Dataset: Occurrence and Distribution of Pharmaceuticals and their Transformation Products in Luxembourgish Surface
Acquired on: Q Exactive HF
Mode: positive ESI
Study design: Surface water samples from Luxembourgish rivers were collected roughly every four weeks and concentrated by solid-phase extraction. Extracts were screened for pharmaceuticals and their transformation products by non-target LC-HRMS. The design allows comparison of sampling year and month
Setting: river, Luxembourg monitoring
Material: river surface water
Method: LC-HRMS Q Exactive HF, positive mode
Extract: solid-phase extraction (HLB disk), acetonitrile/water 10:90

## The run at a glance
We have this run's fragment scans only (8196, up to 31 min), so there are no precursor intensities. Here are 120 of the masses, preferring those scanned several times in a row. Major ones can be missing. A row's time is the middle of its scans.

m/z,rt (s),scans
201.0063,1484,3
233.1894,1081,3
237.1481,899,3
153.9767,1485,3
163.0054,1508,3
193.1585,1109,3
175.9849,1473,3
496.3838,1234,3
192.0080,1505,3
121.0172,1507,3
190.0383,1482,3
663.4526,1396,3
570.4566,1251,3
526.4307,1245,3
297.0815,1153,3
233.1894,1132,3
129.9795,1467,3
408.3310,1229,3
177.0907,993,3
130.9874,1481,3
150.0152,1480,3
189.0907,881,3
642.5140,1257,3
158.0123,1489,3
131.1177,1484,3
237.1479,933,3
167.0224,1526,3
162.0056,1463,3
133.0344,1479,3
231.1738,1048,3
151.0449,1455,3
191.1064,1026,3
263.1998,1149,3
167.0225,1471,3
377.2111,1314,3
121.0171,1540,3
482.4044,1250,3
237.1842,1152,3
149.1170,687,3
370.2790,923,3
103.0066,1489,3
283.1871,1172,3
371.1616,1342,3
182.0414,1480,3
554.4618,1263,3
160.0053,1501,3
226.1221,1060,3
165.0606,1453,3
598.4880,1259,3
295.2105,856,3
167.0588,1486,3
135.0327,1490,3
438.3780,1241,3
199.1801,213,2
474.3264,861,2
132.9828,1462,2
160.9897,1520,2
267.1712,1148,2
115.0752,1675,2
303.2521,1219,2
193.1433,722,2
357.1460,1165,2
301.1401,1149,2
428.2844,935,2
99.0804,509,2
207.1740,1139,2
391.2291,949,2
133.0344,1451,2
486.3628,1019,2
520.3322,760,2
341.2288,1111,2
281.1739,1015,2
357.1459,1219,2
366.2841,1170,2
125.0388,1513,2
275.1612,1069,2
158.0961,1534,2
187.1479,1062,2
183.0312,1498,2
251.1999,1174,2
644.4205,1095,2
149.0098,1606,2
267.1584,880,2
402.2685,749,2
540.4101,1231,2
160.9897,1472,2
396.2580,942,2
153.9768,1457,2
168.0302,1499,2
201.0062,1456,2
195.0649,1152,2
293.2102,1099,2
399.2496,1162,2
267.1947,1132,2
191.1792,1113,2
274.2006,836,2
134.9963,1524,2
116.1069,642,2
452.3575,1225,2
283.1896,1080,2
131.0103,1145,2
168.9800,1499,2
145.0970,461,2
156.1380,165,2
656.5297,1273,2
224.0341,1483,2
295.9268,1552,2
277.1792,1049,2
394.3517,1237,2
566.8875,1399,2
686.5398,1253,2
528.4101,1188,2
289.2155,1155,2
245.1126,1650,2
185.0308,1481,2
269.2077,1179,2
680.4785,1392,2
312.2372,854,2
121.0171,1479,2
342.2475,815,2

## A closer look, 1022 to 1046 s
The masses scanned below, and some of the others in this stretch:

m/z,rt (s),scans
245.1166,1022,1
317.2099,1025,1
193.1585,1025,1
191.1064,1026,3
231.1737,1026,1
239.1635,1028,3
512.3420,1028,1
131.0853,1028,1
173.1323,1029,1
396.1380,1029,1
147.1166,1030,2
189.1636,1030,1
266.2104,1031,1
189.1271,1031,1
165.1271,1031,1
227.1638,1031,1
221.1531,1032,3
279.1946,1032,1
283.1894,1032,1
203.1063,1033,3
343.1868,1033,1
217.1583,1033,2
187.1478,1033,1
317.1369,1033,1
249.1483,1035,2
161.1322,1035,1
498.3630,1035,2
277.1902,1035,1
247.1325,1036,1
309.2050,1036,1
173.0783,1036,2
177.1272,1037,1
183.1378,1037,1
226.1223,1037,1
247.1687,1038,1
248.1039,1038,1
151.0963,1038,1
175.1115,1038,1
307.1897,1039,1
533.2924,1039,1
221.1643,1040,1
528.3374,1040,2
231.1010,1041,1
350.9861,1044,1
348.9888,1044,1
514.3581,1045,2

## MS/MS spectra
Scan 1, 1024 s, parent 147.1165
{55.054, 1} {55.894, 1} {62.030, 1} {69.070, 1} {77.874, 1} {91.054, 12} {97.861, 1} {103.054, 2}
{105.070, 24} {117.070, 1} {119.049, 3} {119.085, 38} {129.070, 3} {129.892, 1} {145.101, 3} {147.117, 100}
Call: Composition C11H15+; not identified further.
Assigned peaks:
  91.054: C7H7+ loss of C4H8
  103.054: C8H7+ loss of C3H8
  105.070: C8H9+ loss of C3H6
  119.085: C9H11+ loss of C2H4
  147.117: C11H15+ (precursor)

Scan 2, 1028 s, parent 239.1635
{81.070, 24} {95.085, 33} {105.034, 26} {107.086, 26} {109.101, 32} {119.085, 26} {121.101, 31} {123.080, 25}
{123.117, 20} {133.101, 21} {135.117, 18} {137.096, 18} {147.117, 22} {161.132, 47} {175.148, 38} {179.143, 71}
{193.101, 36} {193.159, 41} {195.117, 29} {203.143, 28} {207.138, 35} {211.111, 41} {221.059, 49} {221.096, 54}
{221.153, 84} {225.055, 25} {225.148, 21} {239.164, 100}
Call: Composition C14H23O3+; not identified further.
Assigned peaks:
  81.070: C6H9+ loss of C8H14O3
  95.085: C7H11+ loss of C7H12O3
  105.034: C7H5O+
  107.086: C8H11+ loss of C6H12O3
  109.101: C8H13+ loss of C6H10O3
  119.085: C9H11+ loss of C5H12O3
  121.101: C9H13+ loss of C5H10O3
  123.080: C8H11O+ loss of C6H12O2
  123.117: C9H15+ loss of C5H8O3
  133.101: C10H13+ loss of C4H10O3
  135.117: C10H15+ loss of C4H8O3
  137.096: C9H13O+ loss of C5H10O2
  147.117: C11H15+ loss of C3H8O3
  161.132: C12H17+ loss of C2H6O3
  175.148: C13H19+ loss of CH2O2 + H2O
  179.143: C12H19O+ loss of C2H4O2
  193.159: C13H21O+ loss of CH2O2
  203.143: C14H19O+ loss of 2 H2O
  207.138: C13H19O2+ loss of CH4O
  221.153: C14H21O2+ loss of H2O
  225.148: C13H21O3+ loss of CH2
  239.164: C14H23O3+ (precursor)

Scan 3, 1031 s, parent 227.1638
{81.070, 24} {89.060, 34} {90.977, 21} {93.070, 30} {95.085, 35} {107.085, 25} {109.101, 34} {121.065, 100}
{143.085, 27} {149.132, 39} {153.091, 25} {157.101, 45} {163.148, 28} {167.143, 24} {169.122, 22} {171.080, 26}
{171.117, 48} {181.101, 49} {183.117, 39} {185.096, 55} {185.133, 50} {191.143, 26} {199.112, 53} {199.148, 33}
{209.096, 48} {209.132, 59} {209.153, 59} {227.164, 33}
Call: Composition C13H23O3+; not identified further.
Assigned peaks:
  81.070: C6H9+ loss of C7H14O3
  93.070: C7H9+ loss of C6H14O3
  95.085: C7H11+ loss of C6H12O3
  107.085: C8H11+ loss of C5H12O3
  109.101: C8H13+ loss of C5H10O3
  121.065: C8H9O+
  143.085: C11H11+
  149.132: C11H17+ loss of C2H6O3
  153.091: C9H13O2+ loss of C4H10O
  157.101: C12H13+
  163.148: C12H19+ loss of CH2O2 + H2O
  167.143: C11H19O+ loss of C2H4O2
  169.122: C10H17O2+ loss of C3H6O
  191.143: C13H19O+ loss of 2 H2O
  209.153: C13H21O2+ loss of H2O
  227.164: C13H23O3+ (precursor)
Structure candidates for C13H22O3 [M+H]+, most likely first:
  2-(6-hydroxy-6-methyloctyl)-2H-furan-5-one, CCC(C)(O)CCCCCC1C=CC(=O)O1 0.41
  2-(7-hydroxy-6-methyloctyl)-2H-furan-5-one, CC(O)C(C)CCCCCC1C=CC(=O)O1 0.08
  5-(6-methyl-7-oxooctyl)oxolan-2-one, CC(=O)C(C)CCCCCC1CCC(=O)O1 0.04
  not listed 0.47

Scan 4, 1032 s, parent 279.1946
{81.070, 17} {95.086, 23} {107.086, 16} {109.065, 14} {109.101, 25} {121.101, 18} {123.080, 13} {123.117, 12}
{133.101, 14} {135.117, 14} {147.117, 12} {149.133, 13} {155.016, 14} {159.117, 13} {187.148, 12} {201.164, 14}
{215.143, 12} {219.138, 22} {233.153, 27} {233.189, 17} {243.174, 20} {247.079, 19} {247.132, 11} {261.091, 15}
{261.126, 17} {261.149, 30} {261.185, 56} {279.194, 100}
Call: Neutral losses: H2O to 261.185, 2 H2O to 243.174, CH2O2 to 233.189, C2H6O to 233.153. By mass alone: 159.117 C12H15+, 149.133 C11H17+, 147.117 C11H15+, 135.117 C10H15+, 133.101 C10H13+, 123.117 C9H15+, 121.101 C9H13+, 109.101 C8H13+, 107.086 C8H11+, 95.086 C7H11+, 81.070 C6H9+.

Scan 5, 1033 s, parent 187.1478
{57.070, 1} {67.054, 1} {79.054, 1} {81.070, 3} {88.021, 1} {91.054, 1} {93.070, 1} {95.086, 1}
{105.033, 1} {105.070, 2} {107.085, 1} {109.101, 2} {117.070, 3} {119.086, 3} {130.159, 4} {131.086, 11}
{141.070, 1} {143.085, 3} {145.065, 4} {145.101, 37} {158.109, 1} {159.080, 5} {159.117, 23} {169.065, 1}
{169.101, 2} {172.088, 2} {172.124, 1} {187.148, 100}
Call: Composition C14H19+; not identified further.
Assigned peaks:
  81.070: C6H9+ loss of C8H10
  105.070: C8H9+ loss of C6H10
  109.101: C8H13+ loss of C6H6
  117.070: C9H9+ loss of C5H10
  119.086: C9H11+ loss of C5H8
  131.086: C10H11+ loss of C4H8
  143.085: C11H11+ loss of C3H8
  145.101: C11H13+ loss of C3H6
  159.117: C12H15+ loss of C2H4
  187.148: C14H19+ (precursor)

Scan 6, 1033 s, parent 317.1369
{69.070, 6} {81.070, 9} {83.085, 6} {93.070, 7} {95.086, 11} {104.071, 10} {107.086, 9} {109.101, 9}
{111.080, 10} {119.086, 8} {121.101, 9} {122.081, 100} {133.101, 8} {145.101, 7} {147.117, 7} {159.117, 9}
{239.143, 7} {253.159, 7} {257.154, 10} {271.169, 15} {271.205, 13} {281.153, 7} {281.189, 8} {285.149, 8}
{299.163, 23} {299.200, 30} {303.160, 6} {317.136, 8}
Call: Tentative composition C16H22NaO5+. This ion alone may not settle the call.

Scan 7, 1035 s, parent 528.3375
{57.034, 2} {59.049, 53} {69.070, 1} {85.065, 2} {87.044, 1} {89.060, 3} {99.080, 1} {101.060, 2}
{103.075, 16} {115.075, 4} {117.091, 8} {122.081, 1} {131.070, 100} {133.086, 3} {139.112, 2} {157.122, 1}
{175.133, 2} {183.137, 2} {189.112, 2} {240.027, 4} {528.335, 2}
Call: Ion C24H50NO11+, likely [M+NH4]+ of C24H46O11; structure open.
Assigned peaks:
  59.049: C3H7O+
  103.075: C5H11O2+
  115.075: C6H11O2+
  117.091: C6H13O2+
  131.070: C6H11O3+
  528.335: C24H50NO11+ (precursor)

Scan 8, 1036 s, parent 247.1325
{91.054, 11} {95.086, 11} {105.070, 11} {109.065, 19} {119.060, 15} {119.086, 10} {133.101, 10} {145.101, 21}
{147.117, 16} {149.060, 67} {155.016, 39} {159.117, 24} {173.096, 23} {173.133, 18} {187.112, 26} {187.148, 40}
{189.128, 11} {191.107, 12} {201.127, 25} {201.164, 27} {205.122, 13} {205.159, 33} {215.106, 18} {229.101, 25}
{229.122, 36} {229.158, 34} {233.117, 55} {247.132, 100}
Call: Composition C15H19O3+; not identified further.
Assigned peaks:
  91.054: C7H7+ loss of C8H12O3
  95.086: C7H11+ loss of C8H8O3
  105.070: C8H9+ loss of C7H10O3
  109.065: C7H9O+ loss of C8H10O2
  119.086: C9H11+ loss of C6H8O3
  133.101: C10H13+ loss of C5H6O3
  145.101: C11H13+ loss of C4H6O3
  147.117: C11H15+ loss of C4H4O3
  149.060: C9H9O2+ loss of C6H10O
  159.117: C12H15+ loss of C3H4O3
  173.096: C12H13O+ loss of C3H6O2
  173.133: C13H17+ loss of C2H2O3
  187.112: C13H15O+ loss of C2H4O2
  189.128: C13H17O+ loss of C2H2O2
  191.107: C12H15O2+ loss of C3H4O
  201.127: C14H17O+ loss of CH2O2
  205.122: C13H17O2+ loss of C2H2O
  215.106: C14H15O2+ loss of CH4O
  229.122: C15H17O2+ loss of H2O
  233.117: C14H17O3+ loss of CH2
  247.132: C15H19O3+ (precursor)

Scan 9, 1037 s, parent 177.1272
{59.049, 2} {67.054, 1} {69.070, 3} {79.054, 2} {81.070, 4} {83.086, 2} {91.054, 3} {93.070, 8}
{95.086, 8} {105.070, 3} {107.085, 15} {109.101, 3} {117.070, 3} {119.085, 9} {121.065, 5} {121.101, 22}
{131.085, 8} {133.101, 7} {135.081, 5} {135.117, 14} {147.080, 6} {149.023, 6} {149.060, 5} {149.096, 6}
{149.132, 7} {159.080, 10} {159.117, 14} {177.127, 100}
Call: Composition C12H17O+; not identified further.
Assigned peaks:
  59.049: C3H7O+ loss of C9H10
  67.054: C5H7+ loss of C7H10O
  69.070: C5H9+ loss of C7H8O
  79.054: C6H7+ loss of C6H10O
  81.070: C6H9+ loss of C6H8O
  83.086: C6H11+ loss of C6H6O
  91.054: C7H7+ loss of C5H10O
  93.070: C7H9+ loss of C5H8O
  95.086: C7H11+ loss of C5H6O
  105.070: C8H9+ loss of C4H8O
  107.085: C8H11+ loss of C4H6O
  109.101: C8H13+ loss of C4H4O
  117.070: C9H9+ loss of C3H8O
  119.085: C9H11+ loss of C3H6O
  121.065: C8H9O+ loss of C4H8
  121.101: C9H13+ loss of C3H4O
  131.085: C10H11+ loss of C2H6O
  133.101: C10H13+ loss of C2H4O
  135.081: C9H11O+ loss of C3H6
  135.117: C10H15+ loss of C2H2O
  147.080: C10H11O+ loss of C2H6
  149.096: C10H13O+ loss of C2H4
  149.132: C11H17+ loss of CO
  159.117: C12H15+ loss of H2O
  177.127: C12H17O+ (precursor)

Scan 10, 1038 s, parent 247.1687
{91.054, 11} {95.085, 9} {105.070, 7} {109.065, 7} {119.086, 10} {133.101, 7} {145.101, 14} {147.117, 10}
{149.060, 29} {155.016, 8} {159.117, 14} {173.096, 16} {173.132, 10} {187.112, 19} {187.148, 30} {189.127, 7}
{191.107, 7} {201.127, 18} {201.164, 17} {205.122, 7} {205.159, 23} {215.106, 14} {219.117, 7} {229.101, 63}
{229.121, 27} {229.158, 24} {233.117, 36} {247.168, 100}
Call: Composition C16H23O2+; not identified further.
Assigned peaks:
  91.054: C7H7+ loss of C9H16O2
  95.085: C7H11+ loss of C9H12O2
  105.070: C8H9+ loss of C8H14O2
  109.065: C7H9O+ loss of C9H14O
  119.086: C9H11+ loss of C7H12O2
  133.101: C10H13+ loss of C6H10O2
  145.101: C11H13+ loss of C5H10O2
  147.117: C11H15+ loss of C5H8O2
  149.060: C9H9O2+ loss of C7H14
  159.117: C12H15+ loss of C4H8O2
  173.096: C12H13O+ loss of C4H10O
  173.132: C13H17+ loss of C3H6O2
  187.112: C13H15O+ loss of C3H8O
  187.148: C14H19+ loss of C2H4O2
  189.127: C13H17O+ loss of C3H6O
  191.107: C12H15O2+ loss of C4H8
  201.127: C14H17O+ loss of C2H6O
  201.164: C15H21+ loss of CH2O2
  205.122: C13H17O2+ loss of C3H6
  205.159: C14H21O+ loss of C2H2O
  229.158: C16H21O+ loss of H2O
  247.168: C16H23O2+ (precursor)

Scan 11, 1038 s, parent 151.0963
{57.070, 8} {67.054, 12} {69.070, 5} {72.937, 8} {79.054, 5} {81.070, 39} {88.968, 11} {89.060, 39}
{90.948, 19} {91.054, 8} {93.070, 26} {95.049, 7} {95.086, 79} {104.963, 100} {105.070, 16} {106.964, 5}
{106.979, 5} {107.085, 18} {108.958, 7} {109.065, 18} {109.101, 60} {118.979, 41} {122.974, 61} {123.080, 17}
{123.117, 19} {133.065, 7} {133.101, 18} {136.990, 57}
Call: Ion C6H15O4+, likely [M+H]+ of C6H14O4; structure open. Some main peaks are unassigned, so the spectrum may be mixed.

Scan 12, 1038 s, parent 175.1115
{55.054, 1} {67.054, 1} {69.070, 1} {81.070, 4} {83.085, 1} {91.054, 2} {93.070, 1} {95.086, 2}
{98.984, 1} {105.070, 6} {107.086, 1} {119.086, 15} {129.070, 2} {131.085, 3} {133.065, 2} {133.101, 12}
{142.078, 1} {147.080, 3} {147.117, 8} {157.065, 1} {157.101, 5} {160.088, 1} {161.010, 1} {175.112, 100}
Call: Composition C12H15O+; not identified further.
Assigned peaks:
  69.070: C5H9+ loss of C7H6O
  81.070: C6H9+ loss of C6H6O
  83.085: C6H11+ loss of C6H4O
  91.054: C7H7+ loss of C5H8O
  93.070: C7H9+ loss of C5H6O
  95.086: C7H11+ loss of C5H4O
  105.070: C8H9+ loss of C4H6O
  107.086: C8H11+ loss of C4H4O
  119.086: C9H11+ loss of C3H4O
  129.070: C10H9+ loss of C2H6O
  131.085: C10H11+ loss of C2H4O
  133.065: C9H9O+ loss of C3H6
  133.101: C10H13+ loss of C2H2O
  147.080: C10H11O+ loss of C2H4
  147.117: C11H15+ loss of CO
  157.101: C12H13+ loss of H2O
  175.112: C12H15O+ (precursor)

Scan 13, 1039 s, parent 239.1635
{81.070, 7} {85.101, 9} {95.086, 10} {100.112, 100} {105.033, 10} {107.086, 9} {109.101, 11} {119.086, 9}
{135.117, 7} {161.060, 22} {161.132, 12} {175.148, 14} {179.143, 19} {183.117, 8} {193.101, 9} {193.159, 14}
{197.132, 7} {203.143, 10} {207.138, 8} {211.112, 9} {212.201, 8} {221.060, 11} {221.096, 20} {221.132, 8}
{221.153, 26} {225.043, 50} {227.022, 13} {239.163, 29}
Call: Tentative composition C14H23O3+.

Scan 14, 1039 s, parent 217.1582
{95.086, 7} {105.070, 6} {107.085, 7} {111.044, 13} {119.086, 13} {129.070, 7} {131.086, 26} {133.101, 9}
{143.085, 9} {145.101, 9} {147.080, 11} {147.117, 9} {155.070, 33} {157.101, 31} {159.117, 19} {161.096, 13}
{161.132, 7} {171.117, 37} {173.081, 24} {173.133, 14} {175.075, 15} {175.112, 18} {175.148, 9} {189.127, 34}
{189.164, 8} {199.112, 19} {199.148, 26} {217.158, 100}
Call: Composition C15H21O+; not identified further. Possibly formed in the source.
Assigned peaks:
  95.086: C7H11+ loss of C8H10O
  105.070: C8H9+ loss of C7H12O
  107.085: C8H11+ loss of C7H10O
  119.086: C9H11+ loss of C6H10O
  129.070: C10H9+ loss of C5H12O
  131.086: C10H11+ loss of C5H10O
  133.101: C10H13+ loss of C5H8O
  143.085: C11H11+ loss of C4H10O
  145.101: C11H13+ loss of C4H8O
  147.080: C10H11O+ loss of C5H10
  147.117: C11H15+ loss of C4H6O
  157.101: C12H13+ loss of C3H8O
  159.117: C12H15+ loss of C3H6O
  161.096: C11H13O+ loss of C4H8
  161.132: C12H17+ loss of C3H4O
  171.117: C13H15+ loss of C2H6O
  173.133: C13H17+ loss of C2H4O
  175.112: C12H15O+ loss of C3H6
  175.148: C13H19+ loss of C2H2O
  189.127: C13H17O+ loss of C2H4
  189.164: C14H21+ loss of CO
  199.148: C15H19+ loss of H2O
  217.158: C15H21O+ (precursor)

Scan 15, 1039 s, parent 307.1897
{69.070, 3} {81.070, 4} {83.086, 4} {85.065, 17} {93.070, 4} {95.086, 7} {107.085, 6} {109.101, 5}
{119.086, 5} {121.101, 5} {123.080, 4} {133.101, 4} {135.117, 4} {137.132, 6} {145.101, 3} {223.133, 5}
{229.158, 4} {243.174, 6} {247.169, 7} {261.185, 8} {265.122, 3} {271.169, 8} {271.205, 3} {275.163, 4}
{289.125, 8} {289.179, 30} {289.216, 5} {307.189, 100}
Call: Composition C18H27O4+; not identified further.
Assigned peaks:
  69.070: C5H9+
  81.070: C6H9+
  83.086: C6H11+
  85.065: C5H9O+
  93.070: C7H9+
  95.086: C7H11+
  107.085: C8H11+
  109.101: C8H13+ loss of C10H14O4
  119.086: C9H11+ loss of C9H16O4
  121.101: C9H13+ loss of C9H14O4
  123.080: C8H11O+ loss of C10H16O3
  133.101: C10H13+ loss of C8H14O4
  135.117: C10H15+ loss of C8H12O4
  137.132: C10H17+ loss of C8H10O4
  145.101: C11H13+ loss of C7H14O4
  223.133: C13H19O3+ loss of C5H8O
  229.158: C16H21O+ loss of C2H6O3
  243.174: C17H23O+ loss of CH2O2 + H2O
  247.169: C16H23O2+ loss of C2H4O2
  261.185: C17H25O2+ loss of CH2O2
  271.169: C18H23O2+ loss of 2 H2O
  275.163: C17H23O3+ loss of CH4O
  289.179: C18H25O3+ loss of H2O
  307.189: C18H27O4+ (precursor)

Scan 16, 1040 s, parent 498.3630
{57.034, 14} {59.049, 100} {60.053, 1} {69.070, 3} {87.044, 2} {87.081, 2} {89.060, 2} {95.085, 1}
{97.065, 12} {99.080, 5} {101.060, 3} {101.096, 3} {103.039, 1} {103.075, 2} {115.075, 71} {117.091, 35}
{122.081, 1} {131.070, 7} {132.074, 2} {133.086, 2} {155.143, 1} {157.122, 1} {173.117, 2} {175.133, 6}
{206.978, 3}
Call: Ion C24H52NO9+, likely [M+NH4]+ of C24H48O9; structure open.
Assigned peaks:
  57.034: C3H5O+
  59.049: C3H7O+
  97.065: C6H9O+
  99.080: C6H11O+
  115.075: C6H11O2+
  117.091: C6H13O2+
  131.070: C6H11O3+
  175.133: C9H19O3+

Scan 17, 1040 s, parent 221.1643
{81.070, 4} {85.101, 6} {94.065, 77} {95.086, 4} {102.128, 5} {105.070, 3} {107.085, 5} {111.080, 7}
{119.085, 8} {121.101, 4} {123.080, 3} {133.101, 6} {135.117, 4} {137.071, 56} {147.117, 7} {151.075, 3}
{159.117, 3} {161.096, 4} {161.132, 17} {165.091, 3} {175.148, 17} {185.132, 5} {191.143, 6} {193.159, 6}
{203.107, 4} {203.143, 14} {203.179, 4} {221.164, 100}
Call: Ion C13H21N2O+, likely [M+H]+ of C13H20N2O; structure open. Class: Benzene and substituted derivatives.
Assigned peaks:
  81.070: C6H9+ loss of C7H12N2O
  85.101: C6H13+ loss of C7H8N2O
  94.065: C6H8N+ loss of C7H13NO
  95.086: C7H11+ loss of C6H10N2O
  102.128: C6H16N+ loss of C7H5NO
  105.070: C8H9+ loss of C5H12N2O
  107.085: C8H11+ loss of C5H10N2O
  111.080: C7H11O+ loss of C6H10N2
  119.085: C9H11+ loss of C4H10N2O
  121.101: C9H13+ loss of C4H8N2O
  123.080: C8H11O+ loss of C5H10N2
  133.101: C10H13+ loss of C3H8N2O
  135.117: C10H15+ loss of C3H6N2O
  137.071: C7H9N2O+ loss of C6H12
  147.117: C11H15+ loss of C2H6N2O
  161.096: C11H13O+ loss of C2H8N2
  161.132: C12H17+ loss of CH4N2O
  221.164: C13H21N2O+ (precursor)

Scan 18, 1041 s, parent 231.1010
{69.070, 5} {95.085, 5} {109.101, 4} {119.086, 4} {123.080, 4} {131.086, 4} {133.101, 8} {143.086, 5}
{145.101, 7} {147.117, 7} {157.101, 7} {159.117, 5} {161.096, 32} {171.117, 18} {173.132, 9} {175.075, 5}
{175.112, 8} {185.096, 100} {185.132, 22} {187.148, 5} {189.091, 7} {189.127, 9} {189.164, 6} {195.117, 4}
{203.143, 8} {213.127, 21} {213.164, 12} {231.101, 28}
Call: Ion C14H15O3+, likely [M+H]+ of C14H14O3; structure open.
Assigned peaks:
  69.070: C5H9+ loss of C9H6O3
  95.085: C7H11+ loss of C7H4O3
  123.080: C8H11O+ loss of C6H4O2
  131.086: C10H11+ loss of C4H4O3
  133.101: C10H13+ loss of C4H2O3
  143.086: C11H11+ loss of C3H4O3
  145.101: C11H13+ loss of C3H2O3
  147.117: C11H15+ loss of C3O3
  157.101: C12H13+ loss of C2H2O3
  159.117: C12H15+ loss of C2O3
  161.096: C11H13O+ loss of C3H2O2
  175.075: C11H11O2+ loss of C3H4O
  175.112: C12H15O+ loss of C2O2
  185.096: C13H13O+ loss of CH2O2
  189.091: C12H13O2+ loss of C2H2O
  231.101: C14H15O3+ (precursor)

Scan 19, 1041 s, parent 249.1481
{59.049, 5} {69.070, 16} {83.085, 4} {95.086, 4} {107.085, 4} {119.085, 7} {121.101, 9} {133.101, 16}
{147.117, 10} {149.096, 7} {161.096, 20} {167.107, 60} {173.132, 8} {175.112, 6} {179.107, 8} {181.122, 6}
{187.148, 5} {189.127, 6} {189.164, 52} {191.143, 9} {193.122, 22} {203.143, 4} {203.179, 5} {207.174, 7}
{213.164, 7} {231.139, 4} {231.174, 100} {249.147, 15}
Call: Ion C15H21O3+, likely [M+H]+ of C15H20O3; structure open.
Assigned peaks:
  59.049: C3H7O+ loss of C12H14O2
  69.070: C5H9+ loss of C10H12O3
  83.085: C6H11+ loss of C9H10O3
  107.085: C8H11+ loss of C7H10O3
  119.085: C9H11+ loss of C6H10O3
  121.101: C9H13+ loss of C6H8O3
  133.101: C10H13+ loss of C5H8O3
  147.117: C11H15+ loss of C4H6O3
  149.096: C10H13O+ loss of C5H8O2
  161.096: C11H13O+ loss of C4H8O2
  167.107: C10H15O2+ loss of C5H6O
  173.132: C13H17+ loss of C2H4O3
  175.112: C12H15O+ loss of C3H6O2
  179.107: C11H15O2+ loss of C4H6O
  181.122: C11H17O2+ loss of C4H4O
  187.148: C14H19+ loss of CH2O3
  189.127: C13H17O+ loss of C2H4O2
  191.143: C13H19O+ loss of C2H2O2
  193.122: C12H17O2+ loss of C3H4O
  231.139: C15H19O2+ loss of H2O
  249.147: C15H21O3+ (precursor)

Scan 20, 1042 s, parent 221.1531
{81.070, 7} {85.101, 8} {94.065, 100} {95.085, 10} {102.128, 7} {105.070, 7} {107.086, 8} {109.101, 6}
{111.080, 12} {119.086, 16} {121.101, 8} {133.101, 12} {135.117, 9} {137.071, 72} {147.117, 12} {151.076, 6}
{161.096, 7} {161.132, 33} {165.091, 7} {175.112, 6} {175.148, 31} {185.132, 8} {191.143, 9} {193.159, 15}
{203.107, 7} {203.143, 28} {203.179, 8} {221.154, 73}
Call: Composition C14H21O2+; not identified further.

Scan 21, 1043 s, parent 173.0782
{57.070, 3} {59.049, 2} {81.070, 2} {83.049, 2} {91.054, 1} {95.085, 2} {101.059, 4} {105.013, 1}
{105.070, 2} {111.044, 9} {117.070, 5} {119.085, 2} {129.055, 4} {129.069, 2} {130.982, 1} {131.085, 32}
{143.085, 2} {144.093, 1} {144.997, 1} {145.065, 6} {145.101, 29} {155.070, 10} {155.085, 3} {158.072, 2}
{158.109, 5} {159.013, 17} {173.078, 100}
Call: Tentative composition C6H14NaO4+. This ion alone may not settle the call.

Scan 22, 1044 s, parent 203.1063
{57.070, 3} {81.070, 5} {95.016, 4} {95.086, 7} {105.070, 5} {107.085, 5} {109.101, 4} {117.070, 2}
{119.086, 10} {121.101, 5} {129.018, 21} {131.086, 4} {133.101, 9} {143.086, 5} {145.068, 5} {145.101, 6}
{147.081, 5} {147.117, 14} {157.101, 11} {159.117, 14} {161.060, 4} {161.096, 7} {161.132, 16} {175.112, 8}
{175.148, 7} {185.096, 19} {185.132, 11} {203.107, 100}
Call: Composition C13H15O2+; not identified further.
Assigned peaks:
  57.070: C4H9+ loss of C9H6O2
  81.070: C6H9+ loss of C7H6O2
  95.086: C7H11+ loss of C6H4O2
  105.070: C8H9+ loss of C5H6O2
  107.085: C8H11+ loss of C5H4O2
  117.070: C9H9+ loss of C4H6O2
  119.086: C9H11+ loss of C4H4O2
  121.101: C9H13+ loss of C4H2O2
  131.086: C10H11+ loss of C3H4O2
  133.101: C10H13+ loss of C3H2O2
  143.086: C11H11+ loss of C2H4O2
  145.101: C11H13+ loss of C2H2O2
  147.081: C10H11O+ loss of C3H4O
  147.117: C11H15+ loss of C2O2
  157.101: C12H13+ loss of CH2O2
  159.117: C12H15+ loss of CO2
  161.060: C10H9O2+ loss of C3H6
  161.096: C11H13O+ loss of C2H2O
  175.112: C12H15O+ loss of CO
  185.096: C13H13O+ loss of H2O
  203.107: C13H15O2+ (precursor)

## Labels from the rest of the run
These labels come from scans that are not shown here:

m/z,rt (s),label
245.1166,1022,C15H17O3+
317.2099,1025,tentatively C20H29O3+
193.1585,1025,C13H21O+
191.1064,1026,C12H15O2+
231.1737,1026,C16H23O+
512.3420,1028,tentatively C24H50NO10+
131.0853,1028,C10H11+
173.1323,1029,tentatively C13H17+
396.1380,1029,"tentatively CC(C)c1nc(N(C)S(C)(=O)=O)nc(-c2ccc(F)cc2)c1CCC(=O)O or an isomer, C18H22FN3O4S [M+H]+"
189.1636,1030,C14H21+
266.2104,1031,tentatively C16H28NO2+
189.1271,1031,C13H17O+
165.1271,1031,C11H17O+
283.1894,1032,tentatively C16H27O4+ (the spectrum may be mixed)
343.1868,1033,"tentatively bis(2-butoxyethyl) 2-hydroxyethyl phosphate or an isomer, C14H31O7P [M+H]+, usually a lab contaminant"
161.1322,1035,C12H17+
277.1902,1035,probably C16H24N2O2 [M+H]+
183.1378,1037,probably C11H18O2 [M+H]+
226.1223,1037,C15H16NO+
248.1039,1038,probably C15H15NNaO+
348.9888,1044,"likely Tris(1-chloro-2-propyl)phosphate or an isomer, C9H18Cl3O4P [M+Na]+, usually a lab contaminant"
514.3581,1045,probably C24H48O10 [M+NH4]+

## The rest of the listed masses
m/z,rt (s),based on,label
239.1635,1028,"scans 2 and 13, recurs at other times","C14H23O3+ (perhaps background, or a peak's tail)"
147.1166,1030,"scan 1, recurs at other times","C11H15+ (perhaps background, or a peak's tail)"
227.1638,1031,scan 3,C13H23O3+
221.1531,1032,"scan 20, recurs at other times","probably C14H21O2+ (perhaps background, or a peak's tail)"
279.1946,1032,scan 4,unknown
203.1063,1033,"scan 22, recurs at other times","C13H15O2+ (perhaps background, or a peak's tail)"
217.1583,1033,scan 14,C15H21O+
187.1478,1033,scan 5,C14H19+
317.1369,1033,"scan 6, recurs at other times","tentatively C16H22NaO5+ (perhaps background, or a peak's tail)"
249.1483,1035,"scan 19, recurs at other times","probably C15H20O3 [M+H]+ (perhaps background, or a peak's tail)"
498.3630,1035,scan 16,probably C24H48O9 [M+NH4]+
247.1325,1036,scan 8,C15H19O3+
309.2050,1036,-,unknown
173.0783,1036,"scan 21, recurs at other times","tentatively C6H14NaO4+ (perhaps background, or a peak's tail)"
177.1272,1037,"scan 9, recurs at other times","C12H17O+ (perhaps background, or a peak's tail)"
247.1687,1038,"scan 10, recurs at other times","C16H23O2+ (perhaps background, or a peak's tail)"
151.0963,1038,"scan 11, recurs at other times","probably C6H14O4 [M+H]+ (the spectrum may be mixed) (perhaps background, or a peak's tail)"
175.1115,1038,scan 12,C12H15O+
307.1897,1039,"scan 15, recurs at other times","C18H27O4+ (perhaps background, or a peak's tail)"
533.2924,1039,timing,probably [M+Na]+ of the molecule that gives 528.3374 (C24H46O11)
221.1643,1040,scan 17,probably C13H20N2O [M+H]+
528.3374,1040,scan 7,probably C24H46O11 [M+NH4]+
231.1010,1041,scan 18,probably C14H14O3 [M+H]+
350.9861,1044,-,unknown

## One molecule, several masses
- At 1040 s, 2 masses probably come from one molecule, C24H46O11: 528.3374 [M+NH4]+ and 533.2924 [M+Na]+.